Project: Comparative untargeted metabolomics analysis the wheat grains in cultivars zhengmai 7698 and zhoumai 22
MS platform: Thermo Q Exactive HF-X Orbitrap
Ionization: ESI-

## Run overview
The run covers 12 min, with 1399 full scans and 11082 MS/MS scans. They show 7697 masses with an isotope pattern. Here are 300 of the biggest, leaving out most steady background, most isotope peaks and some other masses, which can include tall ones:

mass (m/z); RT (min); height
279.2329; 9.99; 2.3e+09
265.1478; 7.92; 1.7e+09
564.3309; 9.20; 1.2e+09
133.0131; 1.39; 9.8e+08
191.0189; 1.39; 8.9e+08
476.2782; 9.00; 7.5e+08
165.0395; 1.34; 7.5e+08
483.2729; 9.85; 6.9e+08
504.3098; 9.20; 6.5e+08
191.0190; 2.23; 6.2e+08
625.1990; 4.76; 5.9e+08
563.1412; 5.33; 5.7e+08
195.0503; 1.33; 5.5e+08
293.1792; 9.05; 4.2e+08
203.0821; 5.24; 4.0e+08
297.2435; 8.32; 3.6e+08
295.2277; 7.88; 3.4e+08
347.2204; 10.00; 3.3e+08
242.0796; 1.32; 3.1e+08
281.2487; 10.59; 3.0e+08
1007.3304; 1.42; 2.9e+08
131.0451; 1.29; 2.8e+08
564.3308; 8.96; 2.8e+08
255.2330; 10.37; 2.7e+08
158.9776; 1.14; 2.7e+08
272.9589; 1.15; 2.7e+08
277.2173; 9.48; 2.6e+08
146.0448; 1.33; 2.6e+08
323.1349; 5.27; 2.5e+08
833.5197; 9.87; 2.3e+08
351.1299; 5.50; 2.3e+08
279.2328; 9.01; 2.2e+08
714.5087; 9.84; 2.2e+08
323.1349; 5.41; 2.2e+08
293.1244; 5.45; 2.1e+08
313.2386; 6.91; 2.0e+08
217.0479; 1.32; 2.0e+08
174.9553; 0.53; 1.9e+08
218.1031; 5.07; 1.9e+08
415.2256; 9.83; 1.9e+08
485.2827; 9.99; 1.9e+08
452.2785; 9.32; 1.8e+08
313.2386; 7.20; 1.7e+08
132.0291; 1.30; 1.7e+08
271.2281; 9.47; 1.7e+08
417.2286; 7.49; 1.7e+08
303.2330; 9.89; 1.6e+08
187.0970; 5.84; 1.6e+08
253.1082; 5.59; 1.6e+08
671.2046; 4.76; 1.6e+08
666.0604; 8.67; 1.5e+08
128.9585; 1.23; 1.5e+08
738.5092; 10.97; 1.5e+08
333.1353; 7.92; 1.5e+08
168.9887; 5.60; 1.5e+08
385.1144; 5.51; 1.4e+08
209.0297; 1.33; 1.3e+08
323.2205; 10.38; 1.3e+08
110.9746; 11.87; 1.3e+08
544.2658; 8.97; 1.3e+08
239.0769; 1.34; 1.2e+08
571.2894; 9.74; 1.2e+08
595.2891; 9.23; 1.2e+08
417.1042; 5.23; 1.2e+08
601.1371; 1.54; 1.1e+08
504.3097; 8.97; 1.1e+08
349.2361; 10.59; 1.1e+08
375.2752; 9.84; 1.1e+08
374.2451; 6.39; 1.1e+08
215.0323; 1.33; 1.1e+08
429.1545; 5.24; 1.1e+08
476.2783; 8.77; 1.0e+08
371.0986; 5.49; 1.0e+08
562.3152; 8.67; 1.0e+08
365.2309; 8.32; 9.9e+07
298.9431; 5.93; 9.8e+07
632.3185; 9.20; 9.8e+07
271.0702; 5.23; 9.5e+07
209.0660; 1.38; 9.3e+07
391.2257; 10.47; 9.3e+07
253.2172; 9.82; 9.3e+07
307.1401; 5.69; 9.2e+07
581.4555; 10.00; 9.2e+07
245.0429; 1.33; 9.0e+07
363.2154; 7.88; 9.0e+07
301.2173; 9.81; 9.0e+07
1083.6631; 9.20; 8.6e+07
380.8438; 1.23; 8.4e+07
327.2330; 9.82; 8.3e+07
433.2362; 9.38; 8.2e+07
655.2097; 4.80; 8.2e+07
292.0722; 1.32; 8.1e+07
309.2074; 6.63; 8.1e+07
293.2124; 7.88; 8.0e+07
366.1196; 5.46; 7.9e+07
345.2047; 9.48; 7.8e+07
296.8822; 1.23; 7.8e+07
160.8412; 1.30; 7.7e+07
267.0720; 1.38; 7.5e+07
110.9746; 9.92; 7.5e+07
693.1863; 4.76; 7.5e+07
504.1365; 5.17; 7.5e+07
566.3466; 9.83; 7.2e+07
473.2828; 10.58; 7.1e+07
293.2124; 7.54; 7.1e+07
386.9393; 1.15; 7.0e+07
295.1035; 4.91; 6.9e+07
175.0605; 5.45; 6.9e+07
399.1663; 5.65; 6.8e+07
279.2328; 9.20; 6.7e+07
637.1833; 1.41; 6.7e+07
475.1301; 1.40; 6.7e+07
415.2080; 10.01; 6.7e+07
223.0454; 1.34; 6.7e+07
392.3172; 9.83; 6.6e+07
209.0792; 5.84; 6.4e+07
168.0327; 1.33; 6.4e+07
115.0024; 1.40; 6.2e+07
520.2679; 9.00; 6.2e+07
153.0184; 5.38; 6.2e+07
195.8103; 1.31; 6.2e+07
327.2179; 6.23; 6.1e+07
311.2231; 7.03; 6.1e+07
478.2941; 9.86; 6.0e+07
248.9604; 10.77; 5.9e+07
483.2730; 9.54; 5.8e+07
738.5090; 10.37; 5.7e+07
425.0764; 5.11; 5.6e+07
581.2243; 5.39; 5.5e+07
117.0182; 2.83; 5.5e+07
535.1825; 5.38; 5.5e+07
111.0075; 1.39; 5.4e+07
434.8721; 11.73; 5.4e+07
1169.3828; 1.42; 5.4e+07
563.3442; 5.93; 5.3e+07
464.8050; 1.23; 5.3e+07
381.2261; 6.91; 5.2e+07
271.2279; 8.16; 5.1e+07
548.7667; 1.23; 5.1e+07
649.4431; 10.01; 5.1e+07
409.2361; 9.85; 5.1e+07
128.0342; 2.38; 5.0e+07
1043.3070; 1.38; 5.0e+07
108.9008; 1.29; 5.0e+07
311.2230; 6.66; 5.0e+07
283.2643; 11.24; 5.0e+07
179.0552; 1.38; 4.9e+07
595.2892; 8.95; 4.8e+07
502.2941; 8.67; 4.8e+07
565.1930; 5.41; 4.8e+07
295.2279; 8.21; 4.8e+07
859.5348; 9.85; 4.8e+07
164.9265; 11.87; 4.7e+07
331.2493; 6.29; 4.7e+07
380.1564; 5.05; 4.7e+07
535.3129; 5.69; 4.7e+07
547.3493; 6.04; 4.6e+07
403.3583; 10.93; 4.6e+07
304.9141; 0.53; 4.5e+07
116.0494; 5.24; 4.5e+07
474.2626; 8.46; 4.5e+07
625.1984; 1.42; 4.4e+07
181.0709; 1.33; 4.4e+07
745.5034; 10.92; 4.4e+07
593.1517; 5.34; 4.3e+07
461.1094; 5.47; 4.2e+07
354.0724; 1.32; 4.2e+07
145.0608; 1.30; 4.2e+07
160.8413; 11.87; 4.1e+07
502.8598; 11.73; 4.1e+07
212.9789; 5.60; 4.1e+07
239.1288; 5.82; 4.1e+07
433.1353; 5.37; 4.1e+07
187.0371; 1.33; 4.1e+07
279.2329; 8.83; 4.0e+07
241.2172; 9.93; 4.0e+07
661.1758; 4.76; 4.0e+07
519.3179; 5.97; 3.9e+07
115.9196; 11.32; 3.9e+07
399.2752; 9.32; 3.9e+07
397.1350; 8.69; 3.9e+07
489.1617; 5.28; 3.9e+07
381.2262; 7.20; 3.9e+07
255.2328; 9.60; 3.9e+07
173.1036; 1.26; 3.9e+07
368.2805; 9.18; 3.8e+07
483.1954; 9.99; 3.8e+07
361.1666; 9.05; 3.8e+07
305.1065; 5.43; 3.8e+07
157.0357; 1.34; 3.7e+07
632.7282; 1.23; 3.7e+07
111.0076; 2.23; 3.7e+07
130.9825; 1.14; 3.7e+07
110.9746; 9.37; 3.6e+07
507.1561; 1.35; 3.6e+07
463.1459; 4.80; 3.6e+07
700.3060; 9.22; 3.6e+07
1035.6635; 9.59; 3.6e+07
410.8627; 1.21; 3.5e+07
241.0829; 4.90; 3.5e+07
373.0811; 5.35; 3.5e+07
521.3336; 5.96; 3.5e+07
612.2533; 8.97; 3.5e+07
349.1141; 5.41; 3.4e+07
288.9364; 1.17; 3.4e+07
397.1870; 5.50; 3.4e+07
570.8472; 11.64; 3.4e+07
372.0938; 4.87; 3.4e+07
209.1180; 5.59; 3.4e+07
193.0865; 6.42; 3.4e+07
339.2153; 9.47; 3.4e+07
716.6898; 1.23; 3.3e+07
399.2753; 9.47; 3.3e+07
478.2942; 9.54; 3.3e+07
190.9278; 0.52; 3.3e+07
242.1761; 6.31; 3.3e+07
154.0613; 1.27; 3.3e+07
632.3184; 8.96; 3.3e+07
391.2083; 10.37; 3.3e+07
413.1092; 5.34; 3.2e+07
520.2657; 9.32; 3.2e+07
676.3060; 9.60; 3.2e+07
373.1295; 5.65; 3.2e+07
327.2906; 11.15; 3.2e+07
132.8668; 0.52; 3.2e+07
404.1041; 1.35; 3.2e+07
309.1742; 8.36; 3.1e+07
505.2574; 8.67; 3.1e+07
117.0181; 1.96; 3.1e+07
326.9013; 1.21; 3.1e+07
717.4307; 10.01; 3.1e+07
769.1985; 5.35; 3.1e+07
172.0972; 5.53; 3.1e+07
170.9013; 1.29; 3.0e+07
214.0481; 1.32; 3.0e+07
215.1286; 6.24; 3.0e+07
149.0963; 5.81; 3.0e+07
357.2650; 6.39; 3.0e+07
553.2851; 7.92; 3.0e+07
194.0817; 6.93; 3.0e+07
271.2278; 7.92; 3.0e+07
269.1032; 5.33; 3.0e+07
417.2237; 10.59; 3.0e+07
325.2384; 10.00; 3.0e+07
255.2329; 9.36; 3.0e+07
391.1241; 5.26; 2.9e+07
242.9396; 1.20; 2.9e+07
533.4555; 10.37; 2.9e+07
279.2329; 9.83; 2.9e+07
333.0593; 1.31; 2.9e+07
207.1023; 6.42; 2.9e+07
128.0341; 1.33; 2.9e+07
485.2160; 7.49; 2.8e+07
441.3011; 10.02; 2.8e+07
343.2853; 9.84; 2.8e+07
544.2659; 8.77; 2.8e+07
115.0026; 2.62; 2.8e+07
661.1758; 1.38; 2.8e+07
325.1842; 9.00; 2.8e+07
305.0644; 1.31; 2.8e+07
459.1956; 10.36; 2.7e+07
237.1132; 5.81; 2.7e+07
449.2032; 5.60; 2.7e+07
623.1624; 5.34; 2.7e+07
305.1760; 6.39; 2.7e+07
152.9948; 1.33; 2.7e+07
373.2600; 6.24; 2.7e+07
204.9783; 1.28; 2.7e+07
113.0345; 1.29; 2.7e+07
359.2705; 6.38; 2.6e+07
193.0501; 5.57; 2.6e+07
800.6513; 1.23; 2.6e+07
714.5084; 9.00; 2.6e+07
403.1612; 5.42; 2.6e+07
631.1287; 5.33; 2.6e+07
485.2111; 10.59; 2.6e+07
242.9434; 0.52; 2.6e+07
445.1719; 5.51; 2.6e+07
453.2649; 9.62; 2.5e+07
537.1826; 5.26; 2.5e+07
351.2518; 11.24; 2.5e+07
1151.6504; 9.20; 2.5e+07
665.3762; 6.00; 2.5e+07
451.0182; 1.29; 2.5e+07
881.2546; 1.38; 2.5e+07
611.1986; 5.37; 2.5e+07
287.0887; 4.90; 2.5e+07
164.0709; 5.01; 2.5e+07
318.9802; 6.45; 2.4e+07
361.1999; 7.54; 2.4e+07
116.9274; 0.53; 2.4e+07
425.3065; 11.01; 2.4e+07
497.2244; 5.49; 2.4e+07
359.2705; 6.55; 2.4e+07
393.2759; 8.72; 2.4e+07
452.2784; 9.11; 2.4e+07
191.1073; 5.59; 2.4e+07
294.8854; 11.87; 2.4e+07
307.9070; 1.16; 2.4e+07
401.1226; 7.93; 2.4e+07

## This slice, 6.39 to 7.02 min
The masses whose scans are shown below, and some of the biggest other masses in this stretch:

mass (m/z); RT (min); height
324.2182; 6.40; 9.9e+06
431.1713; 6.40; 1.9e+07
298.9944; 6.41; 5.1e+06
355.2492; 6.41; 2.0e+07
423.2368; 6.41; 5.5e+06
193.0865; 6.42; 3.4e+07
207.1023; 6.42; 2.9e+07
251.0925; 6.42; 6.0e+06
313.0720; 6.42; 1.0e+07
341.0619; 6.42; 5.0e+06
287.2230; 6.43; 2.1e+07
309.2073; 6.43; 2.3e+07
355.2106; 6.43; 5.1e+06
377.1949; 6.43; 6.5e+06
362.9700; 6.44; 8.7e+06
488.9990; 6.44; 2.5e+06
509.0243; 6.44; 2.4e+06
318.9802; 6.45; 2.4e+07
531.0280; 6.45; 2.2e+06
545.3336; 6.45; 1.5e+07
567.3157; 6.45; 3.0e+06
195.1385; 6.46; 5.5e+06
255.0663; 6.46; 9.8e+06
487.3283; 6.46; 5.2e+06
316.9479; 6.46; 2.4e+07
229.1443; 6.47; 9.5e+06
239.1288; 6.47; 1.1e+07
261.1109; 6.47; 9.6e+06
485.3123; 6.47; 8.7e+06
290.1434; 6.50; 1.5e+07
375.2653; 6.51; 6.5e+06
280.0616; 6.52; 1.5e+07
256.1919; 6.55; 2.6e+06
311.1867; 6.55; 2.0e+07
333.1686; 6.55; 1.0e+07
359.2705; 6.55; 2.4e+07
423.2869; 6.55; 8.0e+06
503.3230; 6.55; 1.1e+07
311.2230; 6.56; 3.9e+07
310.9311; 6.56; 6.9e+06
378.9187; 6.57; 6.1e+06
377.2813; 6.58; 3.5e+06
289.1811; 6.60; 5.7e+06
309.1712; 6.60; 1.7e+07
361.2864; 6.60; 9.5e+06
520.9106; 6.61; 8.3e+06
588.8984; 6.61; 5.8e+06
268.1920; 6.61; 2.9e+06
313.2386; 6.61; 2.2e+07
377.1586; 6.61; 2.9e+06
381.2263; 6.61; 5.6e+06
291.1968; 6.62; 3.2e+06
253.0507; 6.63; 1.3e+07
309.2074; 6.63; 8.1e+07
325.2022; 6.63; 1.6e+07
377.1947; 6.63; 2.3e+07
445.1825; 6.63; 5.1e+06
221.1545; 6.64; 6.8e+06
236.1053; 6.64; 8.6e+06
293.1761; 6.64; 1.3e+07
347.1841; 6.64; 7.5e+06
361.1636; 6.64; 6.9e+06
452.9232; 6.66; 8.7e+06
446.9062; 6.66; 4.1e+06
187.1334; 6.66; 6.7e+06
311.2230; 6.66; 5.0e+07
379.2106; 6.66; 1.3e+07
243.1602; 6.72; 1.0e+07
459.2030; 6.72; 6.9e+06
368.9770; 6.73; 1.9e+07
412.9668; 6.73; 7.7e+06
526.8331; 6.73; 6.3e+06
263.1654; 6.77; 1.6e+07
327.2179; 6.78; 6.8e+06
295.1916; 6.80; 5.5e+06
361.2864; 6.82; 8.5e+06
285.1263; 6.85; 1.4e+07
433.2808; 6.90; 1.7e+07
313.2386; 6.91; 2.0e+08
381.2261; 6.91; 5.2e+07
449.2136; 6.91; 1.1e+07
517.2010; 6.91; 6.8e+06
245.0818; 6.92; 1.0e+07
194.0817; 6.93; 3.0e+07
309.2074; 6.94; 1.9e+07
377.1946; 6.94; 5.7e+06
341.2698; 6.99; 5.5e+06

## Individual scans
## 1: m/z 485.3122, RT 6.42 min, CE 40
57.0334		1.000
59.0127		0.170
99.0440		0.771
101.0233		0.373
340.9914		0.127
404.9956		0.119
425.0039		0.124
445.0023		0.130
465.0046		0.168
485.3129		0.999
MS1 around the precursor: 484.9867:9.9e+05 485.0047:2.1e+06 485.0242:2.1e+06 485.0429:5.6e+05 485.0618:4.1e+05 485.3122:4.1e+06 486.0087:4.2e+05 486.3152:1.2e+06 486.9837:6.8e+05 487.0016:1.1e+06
Formula: undetermined. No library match. The spectrum may be mixed.

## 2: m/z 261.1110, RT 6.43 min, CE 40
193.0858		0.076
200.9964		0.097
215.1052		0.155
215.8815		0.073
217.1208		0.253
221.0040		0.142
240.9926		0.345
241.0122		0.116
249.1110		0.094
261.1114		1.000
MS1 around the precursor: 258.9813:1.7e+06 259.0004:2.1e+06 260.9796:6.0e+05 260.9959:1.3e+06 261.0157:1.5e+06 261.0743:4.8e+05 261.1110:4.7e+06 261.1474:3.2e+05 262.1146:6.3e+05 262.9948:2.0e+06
Mass differences fit CO2 to 217.1208, CH2O2 to 215.1052. Formula: undetermined. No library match.

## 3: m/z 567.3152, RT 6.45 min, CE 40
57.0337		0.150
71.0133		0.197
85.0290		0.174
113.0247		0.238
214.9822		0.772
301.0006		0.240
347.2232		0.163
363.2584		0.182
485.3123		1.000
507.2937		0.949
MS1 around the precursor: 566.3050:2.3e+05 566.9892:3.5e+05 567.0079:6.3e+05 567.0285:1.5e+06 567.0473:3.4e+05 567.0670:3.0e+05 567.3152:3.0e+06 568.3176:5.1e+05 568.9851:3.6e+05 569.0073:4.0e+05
Formula: undetermined. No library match. The spectrum may be mixed.

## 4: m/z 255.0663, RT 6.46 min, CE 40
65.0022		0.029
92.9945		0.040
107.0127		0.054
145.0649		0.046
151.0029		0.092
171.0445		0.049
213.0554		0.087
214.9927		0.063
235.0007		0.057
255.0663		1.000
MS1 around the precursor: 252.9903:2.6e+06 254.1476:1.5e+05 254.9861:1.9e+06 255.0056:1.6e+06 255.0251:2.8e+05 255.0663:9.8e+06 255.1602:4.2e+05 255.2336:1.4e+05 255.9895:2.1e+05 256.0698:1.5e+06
The ion is C15H11O4-.
Peak formulas, by exact mass: 255.0663: C15H11O4- precursor; 213.0554: C13H9O3-; 171.0445: C11H7O2-; 65.0022: C4HO-

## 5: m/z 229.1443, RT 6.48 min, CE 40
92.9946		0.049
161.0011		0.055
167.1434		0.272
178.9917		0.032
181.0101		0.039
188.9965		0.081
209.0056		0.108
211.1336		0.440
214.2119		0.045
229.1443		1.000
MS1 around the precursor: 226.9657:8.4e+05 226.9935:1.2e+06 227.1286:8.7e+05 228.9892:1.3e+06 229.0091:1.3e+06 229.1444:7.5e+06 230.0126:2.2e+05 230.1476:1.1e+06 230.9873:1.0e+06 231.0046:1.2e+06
Tentatively the lipid FA 12:1;O2 (C12H22O4, [M-H]-).
Peak formulas, by exact mass: 229.1443: C12H21O4- precursor; 211.1336: C12H19O3-; 167.1434: C11H19O-

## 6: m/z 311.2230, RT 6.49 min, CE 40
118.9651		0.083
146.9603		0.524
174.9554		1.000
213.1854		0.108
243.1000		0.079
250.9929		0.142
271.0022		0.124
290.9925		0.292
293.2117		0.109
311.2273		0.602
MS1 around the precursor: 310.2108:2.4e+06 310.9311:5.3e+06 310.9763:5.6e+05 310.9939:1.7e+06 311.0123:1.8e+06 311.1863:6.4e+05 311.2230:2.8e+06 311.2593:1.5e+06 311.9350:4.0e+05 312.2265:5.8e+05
Formula: undetermined. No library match. The spectrum may be mixed.

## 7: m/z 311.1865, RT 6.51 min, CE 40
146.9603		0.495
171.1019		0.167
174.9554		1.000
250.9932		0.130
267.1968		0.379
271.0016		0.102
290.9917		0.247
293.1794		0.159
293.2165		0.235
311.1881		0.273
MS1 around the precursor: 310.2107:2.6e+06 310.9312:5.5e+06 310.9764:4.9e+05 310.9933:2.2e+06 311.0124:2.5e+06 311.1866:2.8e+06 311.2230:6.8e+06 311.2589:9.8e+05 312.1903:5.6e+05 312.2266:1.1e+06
Ion formula probably C17H27O5-. Another ion of the same compound would help confirm this. The spectrum may be mixed.

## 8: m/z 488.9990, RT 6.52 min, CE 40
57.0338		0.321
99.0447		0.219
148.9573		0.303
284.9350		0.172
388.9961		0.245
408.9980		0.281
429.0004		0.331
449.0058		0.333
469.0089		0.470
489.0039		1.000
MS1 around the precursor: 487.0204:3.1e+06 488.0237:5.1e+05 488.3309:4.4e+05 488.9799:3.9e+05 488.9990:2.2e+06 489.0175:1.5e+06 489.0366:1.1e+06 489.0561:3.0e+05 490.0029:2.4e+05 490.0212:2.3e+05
Formula: undetermined. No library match. The spectrum may be mixed.

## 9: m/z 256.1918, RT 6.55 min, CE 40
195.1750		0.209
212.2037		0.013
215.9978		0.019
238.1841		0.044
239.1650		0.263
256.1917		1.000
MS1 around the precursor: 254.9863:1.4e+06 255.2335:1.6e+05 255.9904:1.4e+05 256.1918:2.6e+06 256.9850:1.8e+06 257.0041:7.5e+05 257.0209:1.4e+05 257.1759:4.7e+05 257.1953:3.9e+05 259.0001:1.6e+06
Likely formula C14H27NO3 ([M-H]-, ion C14H26NO3-).

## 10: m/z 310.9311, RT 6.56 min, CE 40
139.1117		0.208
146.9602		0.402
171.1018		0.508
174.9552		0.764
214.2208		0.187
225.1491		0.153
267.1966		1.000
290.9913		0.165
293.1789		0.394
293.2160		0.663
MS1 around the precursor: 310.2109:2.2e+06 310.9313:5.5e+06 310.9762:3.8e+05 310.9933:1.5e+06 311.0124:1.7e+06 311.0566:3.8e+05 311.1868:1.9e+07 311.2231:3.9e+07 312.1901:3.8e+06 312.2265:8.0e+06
Formula: undetermined. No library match. The spectrum may be mixed.

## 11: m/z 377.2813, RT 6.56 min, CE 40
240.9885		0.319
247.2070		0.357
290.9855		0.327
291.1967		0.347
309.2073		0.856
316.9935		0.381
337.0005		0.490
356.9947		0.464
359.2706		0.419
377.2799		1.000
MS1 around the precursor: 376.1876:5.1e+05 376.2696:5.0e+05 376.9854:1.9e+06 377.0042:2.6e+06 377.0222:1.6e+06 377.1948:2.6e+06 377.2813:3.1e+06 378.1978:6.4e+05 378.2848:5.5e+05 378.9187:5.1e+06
Formula: undetermined. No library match. The spectrum may be mixed.

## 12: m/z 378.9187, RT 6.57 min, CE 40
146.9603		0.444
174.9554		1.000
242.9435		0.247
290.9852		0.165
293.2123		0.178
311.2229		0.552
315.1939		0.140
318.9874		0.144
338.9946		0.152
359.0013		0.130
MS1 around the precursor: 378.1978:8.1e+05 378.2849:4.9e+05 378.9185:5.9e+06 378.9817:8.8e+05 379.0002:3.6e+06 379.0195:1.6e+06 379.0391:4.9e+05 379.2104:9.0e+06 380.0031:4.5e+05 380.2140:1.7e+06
Likely inorganic or metal-containing ion. This scan alone may not settle the call. The spectrum may be mixed.

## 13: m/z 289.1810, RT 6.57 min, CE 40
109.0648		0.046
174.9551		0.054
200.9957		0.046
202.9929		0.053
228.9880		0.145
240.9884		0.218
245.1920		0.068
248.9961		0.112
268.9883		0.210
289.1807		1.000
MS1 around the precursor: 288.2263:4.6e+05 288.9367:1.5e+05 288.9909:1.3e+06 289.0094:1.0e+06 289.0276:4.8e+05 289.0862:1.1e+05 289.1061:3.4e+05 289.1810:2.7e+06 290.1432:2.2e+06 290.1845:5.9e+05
The ion is C18H25O3-. Another ion of the same compound would help confirm this. The spectrum may be mixed.

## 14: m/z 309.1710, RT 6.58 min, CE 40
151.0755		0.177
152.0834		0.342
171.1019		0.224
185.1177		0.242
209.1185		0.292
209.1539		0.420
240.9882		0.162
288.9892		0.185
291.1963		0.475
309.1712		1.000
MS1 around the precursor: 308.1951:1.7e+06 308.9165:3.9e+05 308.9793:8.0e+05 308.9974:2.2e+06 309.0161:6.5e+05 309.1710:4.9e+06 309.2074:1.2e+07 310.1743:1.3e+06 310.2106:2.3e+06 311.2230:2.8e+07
Formula: undetermined. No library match. The spectrum may be mixed.

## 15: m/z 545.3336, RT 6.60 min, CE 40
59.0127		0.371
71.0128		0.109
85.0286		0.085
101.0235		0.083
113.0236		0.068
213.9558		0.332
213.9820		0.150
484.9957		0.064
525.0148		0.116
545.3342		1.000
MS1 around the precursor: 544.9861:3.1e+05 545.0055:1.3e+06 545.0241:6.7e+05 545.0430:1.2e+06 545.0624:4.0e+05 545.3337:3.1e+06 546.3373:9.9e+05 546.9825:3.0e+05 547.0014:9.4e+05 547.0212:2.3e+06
Formula: undetermined. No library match. The spectrum may be mixed.

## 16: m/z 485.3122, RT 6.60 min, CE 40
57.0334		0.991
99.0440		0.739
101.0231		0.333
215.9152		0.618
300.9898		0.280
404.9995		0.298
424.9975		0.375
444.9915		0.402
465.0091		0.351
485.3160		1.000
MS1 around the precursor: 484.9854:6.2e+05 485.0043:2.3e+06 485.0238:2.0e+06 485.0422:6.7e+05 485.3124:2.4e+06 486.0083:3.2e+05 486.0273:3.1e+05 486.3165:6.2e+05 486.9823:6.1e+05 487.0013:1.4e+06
Formula: undetermined. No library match. The spectrum may be mixed.

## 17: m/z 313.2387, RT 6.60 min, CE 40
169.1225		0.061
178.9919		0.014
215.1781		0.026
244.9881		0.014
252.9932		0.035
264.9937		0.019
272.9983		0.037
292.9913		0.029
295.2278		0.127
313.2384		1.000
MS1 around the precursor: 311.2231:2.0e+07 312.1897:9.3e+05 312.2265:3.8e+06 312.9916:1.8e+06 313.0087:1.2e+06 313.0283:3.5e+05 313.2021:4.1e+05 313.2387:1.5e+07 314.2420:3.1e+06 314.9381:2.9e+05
The ion is C18H33O4-.

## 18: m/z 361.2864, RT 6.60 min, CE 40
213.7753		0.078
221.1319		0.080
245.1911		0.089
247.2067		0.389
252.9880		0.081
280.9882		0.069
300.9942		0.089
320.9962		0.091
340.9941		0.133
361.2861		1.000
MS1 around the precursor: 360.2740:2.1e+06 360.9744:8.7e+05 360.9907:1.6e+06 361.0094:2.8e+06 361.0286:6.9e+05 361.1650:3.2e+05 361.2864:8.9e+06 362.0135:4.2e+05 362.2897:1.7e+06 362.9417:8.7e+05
Formula: undetermined. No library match.

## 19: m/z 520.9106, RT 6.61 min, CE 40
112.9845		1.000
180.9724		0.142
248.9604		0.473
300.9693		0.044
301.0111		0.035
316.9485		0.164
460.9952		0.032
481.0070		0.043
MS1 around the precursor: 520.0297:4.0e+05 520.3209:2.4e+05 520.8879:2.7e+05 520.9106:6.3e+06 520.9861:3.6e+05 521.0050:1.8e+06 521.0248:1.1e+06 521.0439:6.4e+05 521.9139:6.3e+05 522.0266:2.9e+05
Likely inorganic or metal-containing ion.

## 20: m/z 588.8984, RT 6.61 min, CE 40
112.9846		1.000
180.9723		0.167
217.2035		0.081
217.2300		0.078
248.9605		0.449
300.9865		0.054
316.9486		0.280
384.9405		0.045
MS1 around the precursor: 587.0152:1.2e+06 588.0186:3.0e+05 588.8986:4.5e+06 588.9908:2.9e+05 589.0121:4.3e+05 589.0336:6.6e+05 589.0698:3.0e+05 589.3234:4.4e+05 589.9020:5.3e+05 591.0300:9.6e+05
Likely inorganic or metal-containing ion.

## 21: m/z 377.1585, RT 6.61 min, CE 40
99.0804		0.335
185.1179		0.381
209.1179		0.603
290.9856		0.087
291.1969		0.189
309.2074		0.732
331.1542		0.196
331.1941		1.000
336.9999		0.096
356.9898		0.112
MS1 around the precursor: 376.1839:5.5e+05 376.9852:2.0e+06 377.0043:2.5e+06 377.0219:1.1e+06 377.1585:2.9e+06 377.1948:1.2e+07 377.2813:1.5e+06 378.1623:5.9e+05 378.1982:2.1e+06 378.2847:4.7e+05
The ion is C18H24F3O5-. Another ion of the same compound would help confirm this. The spectrum may be mixed.

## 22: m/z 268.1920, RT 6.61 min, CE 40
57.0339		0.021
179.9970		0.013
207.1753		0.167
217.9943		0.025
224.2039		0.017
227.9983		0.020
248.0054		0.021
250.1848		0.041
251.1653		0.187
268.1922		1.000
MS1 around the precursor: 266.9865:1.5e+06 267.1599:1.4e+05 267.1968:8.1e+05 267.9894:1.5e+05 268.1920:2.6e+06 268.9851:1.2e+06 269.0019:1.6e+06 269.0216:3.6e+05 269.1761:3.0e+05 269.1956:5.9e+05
Formula: undetermined. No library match.

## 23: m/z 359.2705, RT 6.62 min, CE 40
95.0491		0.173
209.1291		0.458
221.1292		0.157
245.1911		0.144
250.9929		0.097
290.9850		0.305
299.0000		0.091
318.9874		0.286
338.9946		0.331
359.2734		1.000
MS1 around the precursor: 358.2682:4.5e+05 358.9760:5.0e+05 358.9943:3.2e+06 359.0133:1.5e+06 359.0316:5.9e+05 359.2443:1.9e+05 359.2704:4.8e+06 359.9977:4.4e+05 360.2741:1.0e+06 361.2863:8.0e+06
Formula: undetermined. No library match. The spectrum may be mixed.

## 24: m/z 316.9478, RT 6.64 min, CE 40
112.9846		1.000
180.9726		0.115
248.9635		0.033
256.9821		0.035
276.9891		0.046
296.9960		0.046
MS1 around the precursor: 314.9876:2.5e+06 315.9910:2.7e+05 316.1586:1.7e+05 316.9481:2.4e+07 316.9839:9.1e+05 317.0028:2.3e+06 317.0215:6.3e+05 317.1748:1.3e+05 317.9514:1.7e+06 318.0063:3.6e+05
Likely inorganic or metal-containing ion.

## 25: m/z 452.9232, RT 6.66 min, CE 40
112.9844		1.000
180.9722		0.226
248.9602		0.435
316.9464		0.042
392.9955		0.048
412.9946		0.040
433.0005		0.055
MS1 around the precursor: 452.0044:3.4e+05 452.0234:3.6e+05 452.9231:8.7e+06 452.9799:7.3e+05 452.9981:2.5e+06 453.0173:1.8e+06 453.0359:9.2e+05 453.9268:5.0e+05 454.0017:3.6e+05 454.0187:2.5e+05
Likely inorganic or metal-containing ion.

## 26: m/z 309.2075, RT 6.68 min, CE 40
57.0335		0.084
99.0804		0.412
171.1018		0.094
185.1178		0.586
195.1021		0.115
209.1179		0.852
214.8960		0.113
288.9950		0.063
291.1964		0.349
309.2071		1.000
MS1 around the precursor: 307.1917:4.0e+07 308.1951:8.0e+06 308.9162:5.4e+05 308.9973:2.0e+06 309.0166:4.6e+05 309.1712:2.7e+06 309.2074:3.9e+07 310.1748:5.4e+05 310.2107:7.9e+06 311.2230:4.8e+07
The ion is C18H29O4-.
Peak formulas, by exact mass: 309.2071: C18H29O4- precursor; 209.1179: C12H17O3-; 195.1021: C11H15O3-; 185.1178: C10H17O3-; 171.1018: C9H15O3-; 99.0804: C6H11O-; 57.0335: C3H5O-

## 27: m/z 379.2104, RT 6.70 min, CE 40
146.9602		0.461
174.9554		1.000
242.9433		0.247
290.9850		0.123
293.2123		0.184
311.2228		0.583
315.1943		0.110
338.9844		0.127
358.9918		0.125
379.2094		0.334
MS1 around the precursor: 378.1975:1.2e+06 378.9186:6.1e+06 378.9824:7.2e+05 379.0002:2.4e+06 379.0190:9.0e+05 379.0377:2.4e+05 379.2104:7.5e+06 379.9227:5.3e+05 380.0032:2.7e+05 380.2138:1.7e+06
The ion is C19H32NaO6-. Another ion of the same compound would help confirm this. Much of the strong signal is not assigned to this ion. The spectrum may be mixed.

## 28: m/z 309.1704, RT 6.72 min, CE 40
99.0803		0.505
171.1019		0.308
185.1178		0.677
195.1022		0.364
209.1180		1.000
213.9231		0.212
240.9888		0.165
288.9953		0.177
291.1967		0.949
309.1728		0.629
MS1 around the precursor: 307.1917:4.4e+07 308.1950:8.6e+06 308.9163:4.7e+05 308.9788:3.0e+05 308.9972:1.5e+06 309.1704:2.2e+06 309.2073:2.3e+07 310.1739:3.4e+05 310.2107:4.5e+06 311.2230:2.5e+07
Ion formula probably C17H25O5-. This scan alone may not settle the call. The spectrum may be mixed.
Peak formulas, by exact mass: 209.1180: C12H17O3-; 195.1022: C11H15O3-; 185.1178: C10H17O3-; 171.1019: C9H15O3-; 99.0803: C6H11O-

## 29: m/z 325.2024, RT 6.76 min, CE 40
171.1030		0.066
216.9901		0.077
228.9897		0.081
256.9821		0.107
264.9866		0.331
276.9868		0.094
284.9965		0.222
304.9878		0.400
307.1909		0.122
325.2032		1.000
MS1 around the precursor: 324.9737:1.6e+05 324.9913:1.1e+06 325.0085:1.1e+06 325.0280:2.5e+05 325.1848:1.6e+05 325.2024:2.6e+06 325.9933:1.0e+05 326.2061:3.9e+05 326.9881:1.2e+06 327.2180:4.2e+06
Mass differences fit H2O to 307.1909. Formula: undetermined. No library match. The spectrum may be mixed.

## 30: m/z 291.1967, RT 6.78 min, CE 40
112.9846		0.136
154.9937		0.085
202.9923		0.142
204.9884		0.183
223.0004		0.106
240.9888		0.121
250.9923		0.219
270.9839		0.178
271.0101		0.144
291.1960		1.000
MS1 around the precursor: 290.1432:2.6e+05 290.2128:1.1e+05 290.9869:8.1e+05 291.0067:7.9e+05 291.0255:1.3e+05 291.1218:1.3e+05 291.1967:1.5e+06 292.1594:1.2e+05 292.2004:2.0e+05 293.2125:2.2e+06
The ion is C18H27O3-. Another ion of the same compound would help confirm this. The spectrum may be mixed.

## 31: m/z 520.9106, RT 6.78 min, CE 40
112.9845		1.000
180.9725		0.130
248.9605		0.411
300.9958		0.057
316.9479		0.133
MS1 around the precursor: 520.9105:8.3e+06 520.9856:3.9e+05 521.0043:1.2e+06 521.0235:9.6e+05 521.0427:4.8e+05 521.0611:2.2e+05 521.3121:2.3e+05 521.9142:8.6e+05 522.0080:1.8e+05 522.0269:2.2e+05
Likely inorganic or metal-containing ion.

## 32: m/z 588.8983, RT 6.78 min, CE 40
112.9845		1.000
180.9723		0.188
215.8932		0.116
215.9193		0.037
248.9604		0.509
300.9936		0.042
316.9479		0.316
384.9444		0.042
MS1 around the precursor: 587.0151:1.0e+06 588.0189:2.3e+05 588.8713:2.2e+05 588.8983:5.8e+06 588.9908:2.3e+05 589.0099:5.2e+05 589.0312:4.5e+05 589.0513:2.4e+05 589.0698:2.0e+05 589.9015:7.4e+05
Likely inorganic or metal-containing ion.

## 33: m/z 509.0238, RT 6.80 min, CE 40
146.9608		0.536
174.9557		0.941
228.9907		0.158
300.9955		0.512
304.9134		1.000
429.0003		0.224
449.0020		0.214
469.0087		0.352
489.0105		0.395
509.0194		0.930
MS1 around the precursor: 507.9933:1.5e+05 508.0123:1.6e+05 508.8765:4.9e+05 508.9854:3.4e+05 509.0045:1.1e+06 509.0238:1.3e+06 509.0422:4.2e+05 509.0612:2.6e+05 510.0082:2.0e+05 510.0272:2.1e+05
Likely inorganic or metal-containing ion. This scan alone may not settle the call. The spectrum may be mixed.

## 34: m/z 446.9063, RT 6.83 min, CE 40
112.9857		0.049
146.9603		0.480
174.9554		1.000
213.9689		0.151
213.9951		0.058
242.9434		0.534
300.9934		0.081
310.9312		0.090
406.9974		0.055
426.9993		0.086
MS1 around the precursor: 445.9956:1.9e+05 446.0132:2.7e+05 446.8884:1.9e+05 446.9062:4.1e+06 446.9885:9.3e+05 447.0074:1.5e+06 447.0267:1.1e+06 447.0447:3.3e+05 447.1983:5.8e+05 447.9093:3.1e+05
Likely inorganic or metal-containing ion. The spectrum may be mixed.

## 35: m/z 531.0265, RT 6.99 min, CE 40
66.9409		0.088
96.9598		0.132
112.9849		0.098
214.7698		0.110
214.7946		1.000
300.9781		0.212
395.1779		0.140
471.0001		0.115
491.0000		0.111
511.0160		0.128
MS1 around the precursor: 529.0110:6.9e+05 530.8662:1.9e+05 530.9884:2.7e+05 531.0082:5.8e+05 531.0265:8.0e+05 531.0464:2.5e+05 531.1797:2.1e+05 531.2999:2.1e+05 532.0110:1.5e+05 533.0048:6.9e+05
Likely inorganic or metal-containing ion. The spectrum may be mixed.

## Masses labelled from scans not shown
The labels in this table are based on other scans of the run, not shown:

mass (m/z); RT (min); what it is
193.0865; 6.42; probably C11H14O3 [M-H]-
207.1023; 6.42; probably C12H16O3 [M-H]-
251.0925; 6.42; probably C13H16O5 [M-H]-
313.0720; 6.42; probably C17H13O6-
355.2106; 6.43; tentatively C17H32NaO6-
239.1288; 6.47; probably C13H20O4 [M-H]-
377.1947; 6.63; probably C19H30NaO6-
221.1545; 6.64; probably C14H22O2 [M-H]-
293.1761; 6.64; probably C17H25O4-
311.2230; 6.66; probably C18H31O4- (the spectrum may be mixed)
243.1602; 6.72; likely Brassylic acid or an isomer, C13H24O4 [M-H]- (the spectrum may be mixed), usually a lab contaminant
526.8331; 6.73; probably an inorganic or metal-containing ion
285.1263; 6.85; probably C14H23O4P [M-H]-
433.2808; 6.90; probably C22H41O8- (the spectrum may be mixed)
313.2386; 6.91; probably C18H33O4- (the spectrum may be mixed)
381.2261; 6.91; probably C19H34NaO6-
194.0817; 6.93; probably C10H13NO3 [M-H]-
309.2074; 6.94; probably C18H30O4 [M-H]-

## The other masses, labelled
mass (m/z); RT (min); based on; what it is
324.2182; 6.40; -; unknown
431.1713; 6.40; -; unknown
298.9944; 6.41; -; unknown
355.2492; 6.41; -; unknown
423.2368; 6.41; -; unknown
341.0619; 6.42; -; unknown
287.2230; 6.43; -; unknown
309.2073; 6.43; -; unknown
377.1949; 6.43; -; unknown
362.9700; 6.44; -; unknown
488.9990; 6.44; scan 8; unknown
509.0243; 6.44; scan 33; probably an inorganic or metal-containing ion
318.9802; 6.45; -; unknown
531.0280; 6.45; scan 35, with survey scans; probably an isotope peak of 529.0310
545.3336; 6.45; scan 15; unknown
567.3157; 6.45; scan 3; unknown
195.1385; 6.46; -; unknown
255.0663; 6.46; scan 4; C15H11O4-
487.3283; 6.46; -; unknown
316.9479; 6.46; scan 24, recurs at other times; probably an inorganic or metal-containing ion (perhaps background, or a peak's tail)
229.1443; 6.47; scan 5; tentatively FA 12:1;O2, C12H22O4 [M-H]-
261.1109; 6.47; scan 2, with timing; probably [M+Na-2H]- of the molecule that gives 239.1288 (C13H20O4)
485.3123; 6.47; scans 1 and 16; unknown
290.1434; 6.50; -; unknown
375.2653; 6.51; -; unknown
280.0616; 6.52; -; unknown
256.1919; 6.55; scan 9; probably C14H27NO3 [M-H]-
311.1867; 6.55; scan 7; tentatively C17H27O5- (the spectrum may be mixed)
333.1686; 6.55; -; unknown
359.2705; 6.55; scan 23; unknown
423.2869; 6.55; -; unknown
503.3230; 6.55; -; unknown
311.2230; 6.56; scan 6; unknown
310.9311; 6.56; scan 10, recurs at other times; unknown (perhaps background, or a peak's tail)
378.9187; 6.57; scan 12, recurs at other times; probably an inorganic or metal-containing ion (perhaps background, or a peak's tail)
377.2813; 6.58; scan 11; unknown
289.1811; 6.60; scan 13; probably C18H25O3- (the spectrum may be mixed)
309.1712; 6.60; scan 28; tentatively C17H25O5- (the spectrum may be mixed)
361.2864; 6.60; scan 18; unknown
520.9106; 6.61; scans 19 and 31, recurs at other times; probably an inorganic or metal-containing ion (perhaps background, or a peak's tail)
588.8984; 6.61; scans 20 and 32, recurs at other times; probably an inorganic or metal-containing ion (perhaps background, or a peak's tail)
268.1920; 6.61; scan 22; unknown
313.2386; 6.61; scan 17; probably C18H33O4-
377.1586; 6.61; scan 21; probably C18H24F3O5- (the spectrum may be mixed)
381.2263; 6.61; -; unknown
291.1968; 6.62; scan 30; probably C18H27O3- (the spectrum may be mixed)
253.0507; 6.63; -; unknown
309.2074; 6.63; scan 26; C18H29O4-
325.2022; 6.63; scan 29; unknown
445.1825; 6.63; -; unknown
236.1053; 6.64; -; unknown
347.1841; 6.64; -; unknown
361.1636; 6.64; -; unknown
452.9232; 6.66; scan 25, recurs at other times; probably an inorganic or metal-containing ion (perhaps background, or a peak's tail)
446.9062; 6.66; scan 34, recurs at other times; probably an inorganic or metal-containing ion (perhaps background, or a peak's tail)
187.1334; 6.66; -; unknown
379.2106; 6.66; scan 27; probably C19H32NaO6- (the spectrum may be mixed)
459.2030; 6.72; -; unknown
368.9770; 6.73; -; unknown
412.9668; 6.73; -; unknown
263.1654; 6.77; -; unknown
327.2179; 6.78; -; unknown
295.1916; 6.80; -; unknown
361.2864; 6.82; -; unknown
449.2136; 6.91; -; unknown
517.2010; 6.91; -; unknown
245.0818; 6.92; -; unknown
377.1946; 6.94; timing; probably [M-H+HCOONa]- of the molecule that gives 309.2074 (C18H30O4)
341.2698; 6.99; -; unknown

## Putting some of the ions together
- At 6.47 min, 2 masses probably come from one molecule, C13H20O4: 239.1288 [M-H]- and 261.1109 [M+Na-2H]-.
- At 6.94 min, 2 masses probably come from one molecule, C18H30O4: 309.2074 [M-H]- and 377.1946 [M-H+HCOONa]-.